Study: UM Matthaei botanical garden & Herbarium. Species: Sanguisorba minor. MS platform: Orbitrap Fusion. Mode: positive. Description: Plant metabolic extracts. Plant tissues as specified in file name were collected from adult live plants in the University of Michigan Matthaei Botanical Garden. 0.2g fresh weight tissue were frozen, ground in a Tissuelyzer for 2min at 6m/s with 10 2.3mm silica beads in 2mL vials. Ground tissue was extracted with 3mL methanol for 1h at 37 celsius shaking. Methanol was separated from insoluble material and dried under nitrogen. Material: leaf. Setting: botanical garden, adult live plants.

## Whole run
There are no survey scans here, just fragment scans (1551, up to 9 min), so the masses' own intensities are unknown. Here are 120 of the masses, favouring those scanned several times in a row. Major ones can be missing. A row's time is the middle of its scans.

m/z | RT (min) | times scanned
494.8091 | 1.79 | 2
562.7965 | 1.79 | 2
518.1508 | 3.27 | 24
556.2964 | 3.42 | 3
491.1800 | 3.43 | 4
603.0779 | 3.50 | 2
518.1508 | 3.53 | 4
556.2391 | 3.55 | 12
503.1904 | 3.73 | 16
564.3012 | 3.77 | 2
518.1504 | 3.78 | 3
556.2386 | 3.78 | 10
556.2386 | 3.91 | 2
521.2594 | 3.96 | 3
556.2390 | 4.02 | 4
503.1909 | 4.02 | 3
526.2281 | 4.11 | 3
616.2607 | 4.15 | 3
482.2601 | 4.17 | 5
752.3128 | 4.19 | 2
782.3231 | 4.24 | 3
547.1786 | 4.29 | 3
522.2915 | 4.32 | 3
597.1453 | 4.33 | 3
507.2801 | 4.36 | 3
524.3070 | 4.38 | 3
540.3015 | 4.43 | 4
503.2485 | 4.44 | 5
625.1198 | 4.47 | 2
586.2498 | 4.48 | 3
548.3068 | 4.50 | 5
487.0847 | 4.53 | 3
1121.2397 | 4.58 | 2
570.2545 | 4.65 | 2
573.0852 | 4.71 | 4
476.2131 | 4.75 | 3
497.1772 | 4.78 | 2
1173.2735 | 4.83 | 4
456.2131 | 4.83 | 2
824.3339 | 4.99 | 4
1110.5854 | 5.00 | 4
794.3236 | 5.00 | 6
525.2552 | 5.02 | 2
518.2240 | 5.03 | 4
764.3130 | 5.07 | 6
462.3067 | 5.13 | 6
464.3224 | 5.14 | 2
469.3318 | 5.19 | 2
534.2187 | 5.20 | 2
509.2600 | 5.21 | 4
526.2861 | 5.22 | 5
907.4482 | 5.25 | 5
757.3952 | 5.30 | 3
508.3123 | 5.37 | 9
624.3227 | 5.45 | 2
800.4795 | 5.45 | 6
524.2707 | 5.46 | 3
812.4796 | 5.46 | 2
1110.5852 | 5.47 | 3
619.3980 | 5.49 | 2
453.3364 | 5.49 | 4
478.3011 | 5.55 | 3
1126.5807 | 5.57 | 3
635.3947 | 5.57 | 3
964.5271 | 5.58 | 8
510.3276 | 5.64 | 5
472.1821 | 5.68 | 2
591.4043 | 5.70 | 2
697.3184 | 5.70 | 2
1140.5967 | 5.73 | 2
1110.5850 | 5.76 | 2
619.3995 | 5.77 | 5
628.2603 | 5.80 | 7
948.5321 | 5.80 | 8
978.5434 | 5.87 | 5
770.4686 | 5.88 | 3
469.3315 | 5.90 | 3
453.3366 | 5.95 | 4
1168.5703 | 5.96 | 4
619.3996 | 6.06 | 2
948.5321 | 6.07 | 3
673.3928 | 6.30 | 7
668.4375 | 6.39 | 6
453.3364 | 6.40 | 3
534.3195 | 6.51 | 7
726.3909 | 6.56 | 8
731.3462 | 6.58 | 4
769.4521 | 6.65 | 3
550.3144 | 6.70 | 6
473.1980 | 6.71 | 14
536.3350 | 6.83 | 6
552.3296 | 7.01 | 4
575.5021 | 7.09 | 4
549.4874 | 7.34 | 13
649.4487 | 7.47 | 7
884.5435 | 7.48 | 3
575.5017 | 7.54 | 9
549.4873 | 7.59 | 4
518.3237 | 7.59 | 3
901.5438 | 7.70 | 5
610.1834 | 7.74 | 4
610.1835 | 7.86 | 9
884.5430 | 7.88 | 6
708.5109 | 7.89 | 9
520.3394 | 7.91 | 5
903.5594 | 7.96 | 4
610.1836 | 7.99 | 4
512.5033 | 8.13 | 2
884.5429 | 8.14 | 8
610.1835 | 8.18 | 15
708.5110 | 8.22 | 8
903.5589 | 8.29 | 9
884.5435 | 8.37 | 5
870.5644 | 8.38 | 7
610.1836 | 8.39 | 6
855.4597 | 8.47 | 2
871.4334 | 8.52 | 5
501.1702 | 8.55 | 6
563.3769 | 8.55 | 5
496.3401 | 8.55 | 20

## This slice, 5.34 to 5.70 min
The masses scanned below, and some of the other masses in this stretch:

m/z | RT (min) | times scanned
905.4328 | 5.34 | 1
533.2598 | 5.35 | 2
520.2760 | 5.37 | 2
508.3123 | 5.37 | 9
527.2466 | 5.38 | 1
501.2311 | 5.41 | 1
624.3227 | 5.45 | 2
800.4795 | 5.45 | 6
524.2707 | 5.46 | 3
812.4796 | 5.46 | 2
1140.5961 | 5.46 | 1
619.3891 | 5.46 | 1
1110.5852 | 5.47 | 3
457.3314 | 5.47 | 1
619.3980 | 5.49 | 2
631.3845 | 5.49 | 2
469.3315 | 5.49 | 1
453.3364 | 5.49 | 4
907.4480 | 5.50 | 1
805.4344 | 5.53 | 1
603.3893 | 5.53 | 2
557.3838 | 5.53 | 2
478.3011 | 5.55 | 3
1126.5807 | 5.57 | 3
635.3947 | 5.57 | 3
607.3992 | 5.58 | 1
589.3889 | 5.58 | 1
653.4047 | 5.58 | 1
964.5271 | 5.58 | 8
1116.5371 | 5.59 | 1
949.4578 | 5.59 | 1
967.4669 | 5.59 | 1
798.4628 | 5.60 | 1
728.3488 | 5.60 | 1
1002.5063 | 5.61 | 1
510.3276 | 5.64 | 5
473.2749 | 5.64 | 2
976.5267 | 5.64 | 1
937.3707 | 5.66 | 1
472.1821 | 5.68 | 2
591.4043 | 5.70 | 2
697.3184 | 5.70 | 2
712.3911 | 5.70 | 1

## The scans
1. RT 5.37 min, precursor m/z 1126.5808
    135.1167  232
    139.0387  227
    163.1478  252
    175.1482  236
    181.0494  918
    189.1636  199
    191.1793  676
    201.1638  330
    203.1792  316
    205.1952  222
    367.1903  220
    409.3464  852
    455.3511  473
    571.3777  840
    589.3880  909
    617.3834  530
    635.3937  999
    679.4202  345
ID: Best ion formula, uncertain: C56H88NO22+. Another ion of the same compound would help confirm this.
Peaks: 679.4202 = C41H59O8+; 635.3937 = C39H55O7+; 455.3511 = C30H47O3+; 409.3464 = C29H45O+; 367.1903 = C23H27O4+; 205.1952 = C15H25+; 203.1792 = C15H23+; 201.1638 = C15H21+; 191.1793 = C14H23+; 189.1636 = C14H21+; 181.0494 = C9H9O4+; 175.1482 = C13H19+; 163.1478 = C12H19+; 139.0387 = C7H7O3+; 135.1167 = C10H15+

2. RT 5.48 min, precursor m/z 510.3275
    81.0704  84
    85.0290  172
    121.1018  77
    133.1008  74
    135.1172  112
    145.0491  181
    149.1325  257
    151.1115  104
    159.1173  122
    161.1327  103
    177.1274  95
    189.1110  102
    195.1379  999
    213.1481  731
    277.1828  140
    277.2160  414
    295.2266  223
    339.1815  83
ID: C24H48NO10+; most likely C24H44O10 as [M+NH4]+. No structure assigned.
Peaks: 277.2160 = C18H29O2+; 277.1828 = C20H23N+•; 213.1481 = C12H21O3+; 195.1379 = C12H19O2+; 177.1274 = C12H17O+; 161.1327 = C12H17+; 159.1173 = C12H15+; 151.1115 = C10H15O+; 149.1325 = C11H17+; 145.0491 = C6H9O4+; 135.1172 = C10H15+; 133.1008 = C10H13+; 121.1018 = C9H13+; 85.0290 = C4H5O2+; 81.0704 = C6H9+

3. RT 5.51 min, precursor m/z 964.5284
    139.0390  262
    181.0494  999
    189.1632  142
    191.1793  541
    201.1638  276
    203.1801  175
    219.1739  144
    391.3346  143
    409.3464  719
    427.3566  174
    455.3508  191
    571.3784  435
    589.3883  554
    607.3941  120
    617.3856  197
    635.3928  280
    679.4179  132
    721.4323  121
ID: C50H78NO17+; most likely C50H74O17 as [M+NH4]+. No structure assigned.
Peaks: 721.4323 = C43H61O9+; 679.4179 = C33H61NO13+•; 635.3928 = C39H55O7+; 617.3856 = C39H53O6+; 589.3883 = C38H53O5+; 571.3784 = C38H51O4+; 455.3508 = C30H47O3+; 427.3566 = C29H47O2+; 409.3464 = C29H45O+; 391.3346 = C29H43+; 219.1739 = C15H23O+; 203.1801 = C15H23+; 201.1638 = C15H21+; 191.1793 = C14H23+; 189.1632 = C14H21+; 181.0494 = C9H9O4+; 139.0390 = C7H7O3+

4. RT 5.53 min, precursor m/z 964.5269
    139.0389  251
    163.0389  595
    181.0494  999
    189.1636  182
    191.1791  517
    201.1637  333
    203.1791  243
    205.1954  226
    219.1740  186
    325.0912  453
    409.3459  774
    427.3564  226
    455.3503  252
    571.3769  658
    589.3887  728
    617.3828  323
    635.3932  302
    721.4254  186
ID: C50H78NO17+; most likely C50H74O17 as [M+NH4]+. No structure assigned.
Peaks: 635.3932 = C39H55O7+; 617.3828 = C39H53O6+; 589.3887 = C38H53O5+; 571.3769 = C38H51O4+; 455.3503 = C30H47O3+; 427.3564 = C29H47O2+; 409.3459 = C29H45O+; 325.0912 = C15H17O8+; 219.1740 = C15H23O+; 205.1954 = C15H25+; 203.1791 = C15H23+; 201.1637 = C15H21+; 191.1791 = C14H23+; 189.1636 = C14H21+; 181.0494 = C9H9O4+; 163.0389 = C9H7O3+; 139.0389 = C7H7O3+

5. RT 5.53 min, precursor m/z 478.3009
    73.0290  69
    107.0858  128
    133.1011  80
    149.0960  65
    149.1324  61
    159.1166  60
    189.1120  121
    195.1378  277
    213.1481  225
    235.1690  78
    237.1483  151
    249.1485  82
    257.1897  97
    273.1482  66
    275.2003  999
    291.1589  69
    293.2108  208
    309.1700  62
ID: C23H44NO9+; most likely C23H40O9 as [M+NH4]+. No structure assigned. Much of the strong signal is not assigned to this ion.

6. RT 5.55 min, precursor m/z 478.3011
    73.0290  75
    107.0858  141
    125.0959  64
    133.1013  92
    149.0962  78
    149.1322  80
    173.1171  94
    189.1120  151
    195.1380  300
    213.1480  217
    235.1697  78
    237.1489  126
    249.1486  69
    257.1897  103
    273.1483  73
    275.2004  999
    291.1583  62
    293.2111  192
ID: C23H44NO9+; most likely C23H40O9 as [M+NH4]+. No structure assigned. Much of the strong signal is not assigned to this ion.

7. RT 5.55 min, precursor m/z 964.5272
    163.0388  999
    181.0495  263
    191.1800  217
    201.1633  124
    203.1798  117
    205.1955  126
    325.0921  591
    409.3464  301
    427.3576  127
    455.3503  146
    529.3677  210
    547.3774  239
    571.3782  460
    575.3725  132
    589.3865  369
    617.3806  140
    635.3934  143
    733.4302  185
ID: C50H78NO17+; most likely C50H74O17 as [M+NH4]+. No structure assigned.
Peaks: 635.3934 = C39H55O7+; 617.3806 = C31H55NO11+•; 575.3725 = C37H51O5+; 571.3782 = C38H51O4+; 547.3774 = C36H51O4+; 455.3503 = C30H47O3+; 427.3576 = C29H47O2+; 409.3464 = C29H45O+; 325.0921 = C15H17O8+; 205.1955 = C15H25+; 203.1798 = C15H23+; 201.1633 = C15H21+; 191.1800 = C14H23+; 181.0495 = C9H9O4+; 163.0388 = C9H7O3+

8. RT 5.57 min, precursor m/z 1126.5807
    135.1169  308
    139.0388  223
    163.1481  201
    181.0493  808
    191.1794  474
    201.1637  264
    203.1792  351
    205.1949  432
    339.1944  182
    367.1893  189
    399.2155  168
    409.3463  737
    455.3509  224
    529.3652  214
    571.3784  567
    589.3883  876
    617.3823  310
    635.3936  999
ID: C56H88NO22+; most likely C28H42O11 as [2M+NH4]+. No structure assigned. Another ion of the same compound would help confirm this.
Peaks: 635.3936 = C39H55O7+; 455.3509 = C30H47O3+; 409.3463 = C29H45O+; 399.2155 = C24H31O5+; 367.1893 = C23H27O4+; 339.1944 = C22H27O3+; 205.1949 = C15H25+; 203.1792 = C15H23+; 201.1637 = C15H21+; 191.1794 = C14H23+; 181.0493 = C9H9O4+; 163.1481 = C12H19+; 139.0388 = C7H7O3+; 135.1169 = C10H15+

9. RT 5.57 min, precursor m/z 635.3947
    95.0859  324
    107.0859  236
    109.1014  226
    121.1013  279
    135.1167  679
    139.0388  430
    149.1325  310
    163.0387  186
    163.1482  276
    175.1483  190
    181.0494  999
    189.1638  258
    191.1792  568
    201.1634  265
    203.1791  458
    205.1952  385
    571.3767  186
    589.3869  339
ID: C39H55O7+; most likely C39H54O7 as [M+H]+. No structure assigned. Class: Prenol lipids.
Peaks: 589.3869 = C38H53O5+ loss of CH2O2; 571.3767 = C38H51O4+ loss of CH2O2 + H2O; 205.1952 = C15H25+; 203.1791 = C15H23+; 201.1634 = C15H21+; 191.1792 = C14H23+; 189.1638 = C14H21+; 181.0494 = C9H9O4+; 175.1483 = C13H19+; 163.1482 = C12H19+; 163.0387 = C9H7O3+; 149.1325 = C11H17+; 139.0388 = C7H7O3+; 135.1167 = C10H15+; 121.1013 = C9H13+; 109.1014 = C8H13+; 107.0859 = C8H11+; 95.0859 = C7H11+

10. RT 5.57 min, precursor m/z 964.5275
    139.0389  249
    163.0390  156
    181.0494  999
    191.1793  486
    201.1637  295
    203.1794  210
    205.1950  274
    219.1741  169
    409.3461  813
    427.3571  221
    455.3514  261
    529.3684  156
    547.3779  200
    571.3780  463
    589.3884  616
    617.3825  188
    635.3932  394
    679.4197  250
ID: C50H78NO17+; most likely C50H74O17 as [M+NH4]+. No structure assigned.
Peaks: 679.4197 = C41H59O8+; 635.3932 = C39H55O7+; 617.3825 = C39H53O6+; 589.3884 = C38H53O5+; 571.3780 = C38H51O4+; 547.3779 = C36H51O4+; 455.3514 = C30H47O3+; 427.3571 = C29H47O2+; 409.3461 = C29H45O+; 219.1741 = C15H23O+; 205.1950 = C15H25+; 203.1794 = C15H23+; 201.1637 = C15H21+; 191.1793 = C14H23+; 181.0494 = C9H9O4+; 163.0390 = C9H7O3+; 139.0389 = C7H7O3+

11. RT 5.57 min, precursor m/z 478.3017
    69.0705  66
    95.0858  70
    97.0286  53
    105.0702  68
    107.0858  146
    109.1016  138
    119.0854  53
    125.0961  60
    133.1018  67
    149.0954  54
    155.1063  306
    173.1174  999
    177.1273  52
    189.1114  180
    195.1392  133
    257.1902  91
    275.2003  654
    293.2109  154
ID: C23H44NO9+; most likely C23H40O9 as [M+NH4]+. No structure assigned. This scan alone may not settle the call.
Peaks: 257.1902 = C18H25O+; 195.1392 = C12H19O2+; 189.1114 = C9H17O4+; 177.1273 = C12H17O+; 173.1174 = C9H17O3+; 155.1063 = C9H15O2+; 149.0954 = C10H13O+; 133.1018 = C10H13+; 125.0961 = C8H13O+; 119.0854 = C9H11+; 109.1016 = C8H13+; 107.0858 = C8H11+; 105.0702 = C8H9+; 97.0286 = C5H5O2+; 95.0858 = C7H11+; 69.0705 = C5H9+

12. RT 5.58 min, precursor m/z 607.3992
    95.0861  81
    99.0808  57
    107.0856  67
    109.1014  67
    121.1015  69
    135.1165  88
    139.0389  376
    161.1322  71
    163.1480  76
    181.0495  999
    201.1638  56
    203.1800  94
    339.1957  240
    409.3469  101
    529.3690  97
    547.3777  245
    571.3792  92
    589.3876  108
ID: C38H55O6+; most likely C38H54O6 as [M+H]+. No structure assigned.
Peaks: 589.3876 = C38H53O5+ loss of H2O; 571.3792 = C38H51O4+ loss of 2 H2O; 547.3777 = C36H51O4+ loss of C2H4O2; 529.3690 = C36H49O3+ loss of C2H6O3; 409.3469 = C29H45O+; 339.1957 = C22H27O3+; 203.1800 = C15H23+; 201.1638 = C15H21+; 181.0495 = C9H9O4+; 163.1480 = C12H19+; 161.1322 = C12H17+; 139.0389 = C7H7O3+; 135.1165 = C10H15+; 121.1015 = C9H13+; 109.1014 = C8H13+; 107.0856 = C8H11+; 99.0808 = C6H11O+; 95.0861 = C7H11+

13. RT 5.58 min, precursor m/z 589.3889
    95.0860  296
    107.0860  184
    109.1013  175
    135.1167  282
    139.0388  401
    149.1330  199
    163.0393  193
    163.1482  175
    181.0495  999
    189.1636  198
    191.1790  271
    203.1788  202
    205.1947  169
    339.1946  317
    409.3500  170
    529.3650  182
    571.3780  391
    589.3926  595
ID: Elutes with scan 12, and the two masses fit one molecule, C38H54O6, as [M+H]+ there and [M+H-H2O]+ here. The ion is then C38H53O5+.
Peaks: 589.3926 = precursor; 571.3780 = C38H51O4+ loss of H2O; 339.1946 = C22H27O3+; 205.1947 = C15H25+; 203.1788 = C15H23+; 191.1790 = C14H23+; 189.1636 = C14H21+; 181.0495 = C9H9O4+; 163.1482 = C12H19+; 163.0393 = C9H7O3+; 149.1330 = C11H17+; 139.0388 = C7H7O3+; 135.1167 = C10H15+; 109.1013 = C8H13+; 107.0860 = C8H11+; 95.0860 = C7H11+

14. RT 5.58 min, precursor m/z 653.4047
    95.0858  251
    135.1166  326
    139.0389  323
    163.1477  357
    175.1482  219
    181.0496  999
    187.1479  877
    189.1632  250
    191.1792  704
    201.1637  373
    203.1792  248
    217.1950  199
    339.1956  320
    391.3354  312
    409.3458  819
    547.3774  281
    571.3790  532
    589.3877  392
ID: Best ion formula, uncertain: C39H57O8+.
Peaks: 589.3877 = C38H53O5+ loss of CH2O2 + H2O; 571.3790 = C38H51O4+; 547.3774 = C36H51O4+; 409.3458 = C29H45O+; 391.3354 = C29H43+; 339.1956 = C22H27O3+; 217.1950 = C16H25+; 203.1792 = C15H23+; 201.1637 = C15H21+; 191.1792 = C14H23+; 189.1632 = C14H21+; 187.1479 = C14H19+; 181.0496 = C9H9O4+; 175.1482 = C13H19+; 163.1477 = C12H19+; 139.0389 = C7H7O3+; 135.1166 = C10H15+; 95.0858 = C7H11+

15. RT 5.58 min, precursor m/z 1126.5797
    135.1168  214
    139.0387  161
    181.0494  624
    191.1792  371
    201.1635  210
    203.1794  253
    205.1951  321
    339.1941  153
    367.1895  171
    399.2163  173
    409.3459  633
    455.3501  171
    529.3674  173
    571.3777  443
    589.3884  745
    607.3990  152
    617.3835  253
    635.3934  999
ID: C56H88NO22+; most likely C28H42O11 as [2M+NH4]+. No structure assigned. Another ion of the same compound would help confirm this.
Peaks: 635.3934 = C39H55O7+; 409.3459 = C29H45O+; 399.2163 = C24H31O5+; 367.1895 = C23H27O4+; 205.1951 = C15H25+; 203.1794 = C15H23+; 201.1635 = C15H21+; 191.1792 = C14H23+; 181.0494 = C9H9O4+; 139.0387 = C7H7O3+; 135.1168 = C10H15+

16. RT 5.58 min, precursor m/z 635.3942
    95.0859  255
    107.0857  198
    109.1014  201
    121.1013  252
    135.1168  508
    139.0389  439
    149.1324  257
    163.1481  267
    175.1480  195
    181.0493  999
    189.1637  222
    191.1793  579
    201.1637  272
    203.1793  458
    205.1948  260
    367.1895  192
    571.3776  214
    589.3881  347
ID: Ion formula C39H55O7+; adduct and structure open.
Peaks: 589.3881 = C38H53O5+ loss of CH2O2; 571.3776 = C38H51O4+ loss of CH2O2 + H2O; 367.1895 = C23H27O4+; 205.1948 = C15H25+; 203.1793 = C15H23+; 201.1637 = C15H21+; 191.1793 = C14H23+; 189.1637 = C14H21+; 181.0493 = C9H9O4+; 175.1480 = C13H19+; 163.1481 = C12H19+; 149.1324 = C11H17+; 139.0389 = C7H7O3+; 135.1168 = C10H15+; 121.1013 = C9H13+; 109.1014 = C8H13+; 107.0857 = C8H11+; 95.0859 = C7H11+

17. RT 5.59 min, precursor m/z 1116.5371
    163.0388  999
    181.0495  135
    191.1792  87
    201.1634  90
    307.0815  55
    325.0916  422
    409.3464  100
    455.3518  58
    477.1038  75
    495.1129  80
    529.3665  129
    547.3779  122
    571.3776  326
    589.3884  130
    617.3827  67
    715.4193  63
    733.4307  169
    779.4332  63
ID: Best ion formula, uncertain: C52H87KNO22+. Another ion of the same compound would help confirm this.
Peaks: 779.4332 = C40H68KO12+; 733.4307 = C39H66KO10+; 715.4193 = C39H64KO9+; 617.3827 = C34H58KO7+; 307.0815 = C15H15O7+; 201.1634 = C15H21+; 191.1792 = C14H23+; 181.0495 = C9H9O4+; 163.0388 = C9H7O3+

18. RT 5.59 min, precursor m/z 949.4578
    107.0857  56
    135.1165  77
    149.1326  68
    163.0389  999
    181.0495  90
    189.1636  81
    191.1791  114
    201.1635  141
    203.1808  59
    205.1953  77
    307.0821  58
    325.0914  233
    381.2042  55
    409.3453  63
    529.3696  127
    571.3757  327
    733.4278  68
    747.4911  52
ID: Best ion formula, uncertain: C52H69O16+.
Peaks: 733.4278 = C51H57O4+; 529.3696 = C36H49O3+; 409.3453 = C29H45O+; 325.0914 = C15H17O8+; 307.0821 = C15H15O7+; 205.1953 = C15H25+; 203.1808 = C15H23+; 201.1635 = C15H21+; 191.1791 = C14H23+; 189.1636 = C14H21+; 181.0495 = C9H9O4+; 163.0389 = C9H7O3+; 149.1326 = C11H17+; 135.1165 = C10H15+; 107.0857 = C8H11+

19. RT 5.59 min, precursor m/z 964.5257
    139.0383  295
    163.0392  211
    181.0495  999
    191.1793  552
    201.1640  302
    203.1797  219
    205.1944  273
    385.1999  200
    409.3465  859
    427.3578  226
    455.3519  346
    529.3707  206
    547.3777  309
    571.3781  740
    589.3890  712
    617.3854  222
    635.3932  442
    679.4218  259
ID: C50H78NO17+; most likely C50H74O17 as [M+NH4]+. No structure assigned.
Peaks: 679.4218 = C41H59O8+; 635.3932 = C39H55O7+; 617.3854 = C39H53O6+; 589.3890 = C38H53O5+; 571.3781 = C38H51O4+; 547.3777 = C36H51O4+; 455.3519 = C30H47O3+; 427.3578 = C29H47O2+; 409.3465 = C29H45O+; 385.1999 = C23H29O5+; 205.1944 = C15H25+; 203.1797 = C15H23+; 201.1640 = C15H21+; 191.1793 = C14H23+; 181.0495 = C9H9O4+; 163.0392 = C9H7O3+; 139.0383 = C7H7O3+

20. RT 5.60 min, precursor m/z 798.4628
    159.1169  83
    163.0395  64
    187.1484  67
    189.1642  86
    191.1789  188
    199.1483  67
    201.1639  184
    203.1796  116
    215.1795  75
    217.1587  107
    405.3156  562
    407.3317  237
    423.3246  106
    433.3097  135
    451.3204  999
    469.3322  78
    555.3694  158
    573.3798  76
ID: C41H68NO14+; most likely C41H64O14 as [M+NH4]+. No structure assigned.
Peaks: 573.3798 = C34H53O7+; 555.3694 = C34H51O6+; 469.3322 = C30H45O4+; 451.3204 = C30H43O3+; 433.3097 = C30H41O2+; 423.3246 = C29H43O2+; 407.3317 = C29H43O+; 405.3156 = C29H41O+; 217.1587 = C15H21O+; 215.1795 = C16H23+; 203.1796 = C15H23+; 201.1639 = C15H21+; 199.1483 = C15H19+; 191.1789 = C14H23+; 189.1642 = C14H21+; 187.1484 = C14H19+; 163.0395 = C9H7O3+; 159.1169 = C12H15+

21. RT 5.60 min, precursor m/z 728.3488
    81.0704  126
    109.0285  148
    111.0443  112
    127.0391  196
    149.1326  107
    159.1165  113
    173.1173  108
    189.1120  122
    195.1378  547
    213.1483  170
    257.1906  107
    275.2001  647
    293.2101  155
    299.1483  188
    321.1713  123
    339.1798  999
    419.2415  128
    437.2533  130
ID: Formula candidates: C35H54NO15+, score 0.71. If right, neutral C35H50O15, [M+NH4]+. Assuming C35H54NO15+: fragment formulas: 437.2533 C24H37O7+, 419.2415 C24H35O6+, 339.1798 C18H27O6+, 321.1713 C18H25O5+, 299.1483 C15H23O6+, 293.2101 C18H29O3+, 275.2001 C18H27O2+, 257.1906 C18H25O+, 213.1483 C12H21O3+, 195.1378 C12H19O2+, 189.1120 C9H17O4+, 173.1173 C9H17O3+, 159.1165 C12H15+, 149.1326 C11H17+, 127.0391 C6H7O3+, 111.0443 C6H7O2+, 109.0285 C6H5O2+, 81.0704 C6H9+.

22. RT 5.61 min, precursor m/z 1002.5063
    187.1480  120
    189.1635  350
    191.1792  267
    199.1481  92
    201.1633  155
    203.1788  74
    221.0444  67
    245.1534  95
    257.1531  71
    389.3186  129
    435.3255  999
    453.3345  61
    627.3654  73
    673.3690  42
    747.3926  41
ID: Best ion formula, uncertain: C52H76NO18+. Another ion of the same compound would help confirm this.
Peaks: 747.3926 = C40H59O13+; 435.3255 = C30H43O2+; 257.1531 = C17H21O2+; 245.1534 = C16H21O2+; 221.0444 = C11H9O5+; 203.1788 = C15H23+; 201.1633 = C15H21+; 199.1481 = C15H19+; 191.1792 = C14H23+; 189.1635 = C14H21+; 187.1480 = C14H19+

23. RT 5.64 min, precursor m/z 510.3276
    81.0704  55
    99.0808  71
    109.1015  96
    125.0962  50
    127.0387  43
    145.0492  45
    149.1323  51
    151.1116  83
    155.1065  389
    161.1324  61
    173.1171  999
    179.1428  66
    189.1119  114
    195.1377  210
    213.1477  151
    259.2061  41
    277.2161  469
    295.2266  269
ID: C24H48NO10+; most likely C24H44O10 as [M+NH4]+. No structure assigned.
Peaks: 277.2161 = C18H29O2+; 259.2061 = C18H27O+; 213.1477 = C12H21O3+; 195.1377 = C12H19O2+; 189.1119 = C9H17O4+; 179.1428 = C12H19O+; 173.1171 = C9H17O3+; 161.1324 = C12H17+; 155.1065 = C9H15O2+; 151.1116 = C10H15O+; 149.1323 = C11H17+; 145.0492 = C6H9O4+; 127.0387 = C6H7O3+; 125.0962 = C8H13O+; 109.1015 = C8H13+; 99.0808 = C6H11O+; 81.0704 = C6H9+

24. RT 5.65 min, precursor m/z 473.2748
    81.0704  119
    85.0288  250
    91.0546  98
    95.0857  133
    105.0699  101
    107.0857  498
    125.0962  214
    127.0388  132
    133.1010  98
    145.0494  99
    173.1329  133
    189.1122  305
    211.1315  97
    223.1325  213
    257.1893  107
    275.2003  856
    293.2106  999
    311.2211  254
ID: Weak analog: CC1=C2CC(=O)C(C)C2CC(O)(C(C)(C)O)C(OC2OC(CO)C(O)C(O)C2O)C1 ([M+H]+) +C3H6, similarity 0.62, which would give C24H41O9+. Formula candidates: C24H41O9+, score 0.82. Assuming C24H41O9+: assigned product ions: 311.2211 C18H31O4+, 293.2106 C18H29O3+, 275.2003 C18H27O2+, 257.1893 C18H25O+, 223.1325 C13H19O3+, 189.1122 C9H17O4+, 173.1329 C13H17+, 145.0494 C6H9O4+, 133.1010 C10H13+, 127.0388 C6H7O3+, 125.0962 C8H13O+, 107.0857 C8H11+, 105.0699 C8H9+, 95.0857 C7H11+, 91.0546 C7H7+, 85.0288 C4H5O2+, 81.0704 C6H9+. Neutral losses: C6H10O5 to 311.2211, C6H12O6 to 293.2106.

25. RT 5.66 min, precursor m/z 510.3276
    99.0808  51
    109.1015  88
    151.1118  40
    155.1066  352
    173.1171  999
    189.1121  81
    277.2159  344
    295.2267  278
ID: C24H48NO10+; most likely C24H44O10 as [M+NH4]+. No structure assigned.
Peaks: 277.2159 = C18H29O2+; 189.1121 = C9H17O4+; 173.1171 = C9H17O3+; 155.1066 = C9H15O2+; 151.1118 = C10H15O+; 109.1015 = C8H13+; 99.0808 = C6H11O+

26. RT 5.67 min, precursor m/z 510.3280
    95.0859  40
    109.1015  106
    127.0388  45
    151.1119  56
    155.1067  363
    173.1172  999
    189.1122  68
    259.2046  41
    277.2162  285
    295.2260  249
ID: C24H48NO10+; most likely C24H44O10 as [M+NH4]+. No structure assigned.
Peaks: 277.2162 = C18H29O2+; 189.1122 = C9H17O4+; 173.1172 = C9H17O3+; 155.1067 = C9H15O2+; 151.1119 = C10H15O+; 127.0388 = C6H7O3+; 109.1015 = C8H13+; 95.0859 = C7H11+

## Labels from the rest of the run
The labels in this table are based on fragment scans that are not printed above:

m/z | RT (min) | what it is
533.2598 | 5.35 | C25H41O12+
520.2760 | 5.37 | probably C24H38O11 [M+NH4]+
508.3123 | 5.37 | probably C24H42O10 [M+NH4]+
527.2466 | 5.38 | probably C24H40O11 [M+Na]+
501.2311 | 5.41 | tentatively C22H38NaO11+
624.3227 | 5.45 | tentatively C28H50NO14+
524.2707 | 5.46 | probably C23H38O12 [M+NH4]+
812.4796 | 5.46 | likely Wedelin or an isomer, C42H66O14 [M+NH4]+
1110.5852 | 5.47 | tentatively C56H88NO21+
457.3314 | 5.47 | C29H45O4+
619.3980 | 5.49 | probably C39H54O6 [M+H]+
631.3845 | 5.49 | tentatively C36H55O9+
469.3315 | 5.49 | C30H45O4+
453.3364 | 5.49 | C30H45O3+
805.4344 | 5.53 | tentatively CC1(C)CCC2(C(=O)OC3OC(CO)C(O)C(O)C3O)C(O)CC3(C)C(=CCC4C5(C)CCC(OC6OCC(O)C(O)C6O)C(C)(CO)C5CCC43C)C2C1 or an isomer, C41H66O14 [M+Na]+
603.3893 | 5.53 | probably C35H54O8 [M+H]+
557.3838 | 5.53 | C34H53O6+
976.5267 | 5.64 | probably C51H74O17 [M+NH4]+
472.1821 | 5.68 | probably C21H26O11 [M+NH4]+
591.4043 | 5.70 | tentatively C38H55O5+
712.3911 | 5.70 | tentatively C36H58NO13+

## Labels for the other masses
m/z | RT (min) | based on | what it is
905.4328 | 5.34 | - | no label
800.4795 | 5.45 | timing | probably [M+NH4]+ of the molecule that gives 805.4344 (C41H66O14)
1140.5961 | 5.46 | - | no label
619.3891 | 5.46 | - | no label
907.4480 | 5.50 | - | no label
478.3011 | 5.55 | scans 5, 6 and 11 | probably C23H40O9 [M+NH4]+ (the spectrum may be mixed)
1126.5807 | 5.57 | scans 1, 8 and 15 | probably C28H42O11 [2M+NH4]+
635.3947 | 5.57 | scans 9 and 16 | probably C39H54O7 [M+H]+
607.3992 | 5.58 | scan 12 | probably C38H54O6 [M+H]+
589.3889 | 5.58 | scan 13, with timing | probably [M+H-H2O]+ of the molecule that gives 607.3992 (C38H54O6)
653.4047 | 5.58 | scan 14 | tentatively C39H57O8+
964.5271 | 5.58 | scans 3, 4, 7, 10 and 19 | probably C50H74O17 [M+NH4]+
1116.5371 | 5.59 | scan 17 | tentatively C52H87KNO22+
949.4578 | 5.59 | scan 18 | tentatively C52H69O16+
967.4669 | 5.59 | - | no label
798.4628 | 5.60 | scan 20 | probably C41H64O14 [M+NH4]+
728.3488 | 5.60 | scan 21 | no label
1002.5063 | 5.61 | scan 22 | tentatively C52H76NO18+
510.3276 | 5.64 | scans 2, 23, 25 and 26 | probably C24H44O10 [M+NH4]+
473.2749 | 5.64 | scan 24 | no label
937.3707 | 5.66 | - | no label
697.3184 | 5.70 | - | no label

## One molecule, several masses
- At 5.53 min, 2 masses probably come from one molecule, tentatively CC1(C)CCC2(C(=O)OC3OC(CO)C(O)C(O)C3O)C(O)CC3(C)C(=CCC4C5(C)CCC(OC6OCC(O)C(O)C6O)C(C)(CO)C5CCC43C)C2C1 or an isomer (C41H66O14): 805.4344 [M+Na]+ and 800.4795 [M+NH4]+.
- At 5.58 min, 2 masses probably come from one molecule, C38H54O6: 607.3992 [M+H]+ and 589.3889 [M+H-H2O]+.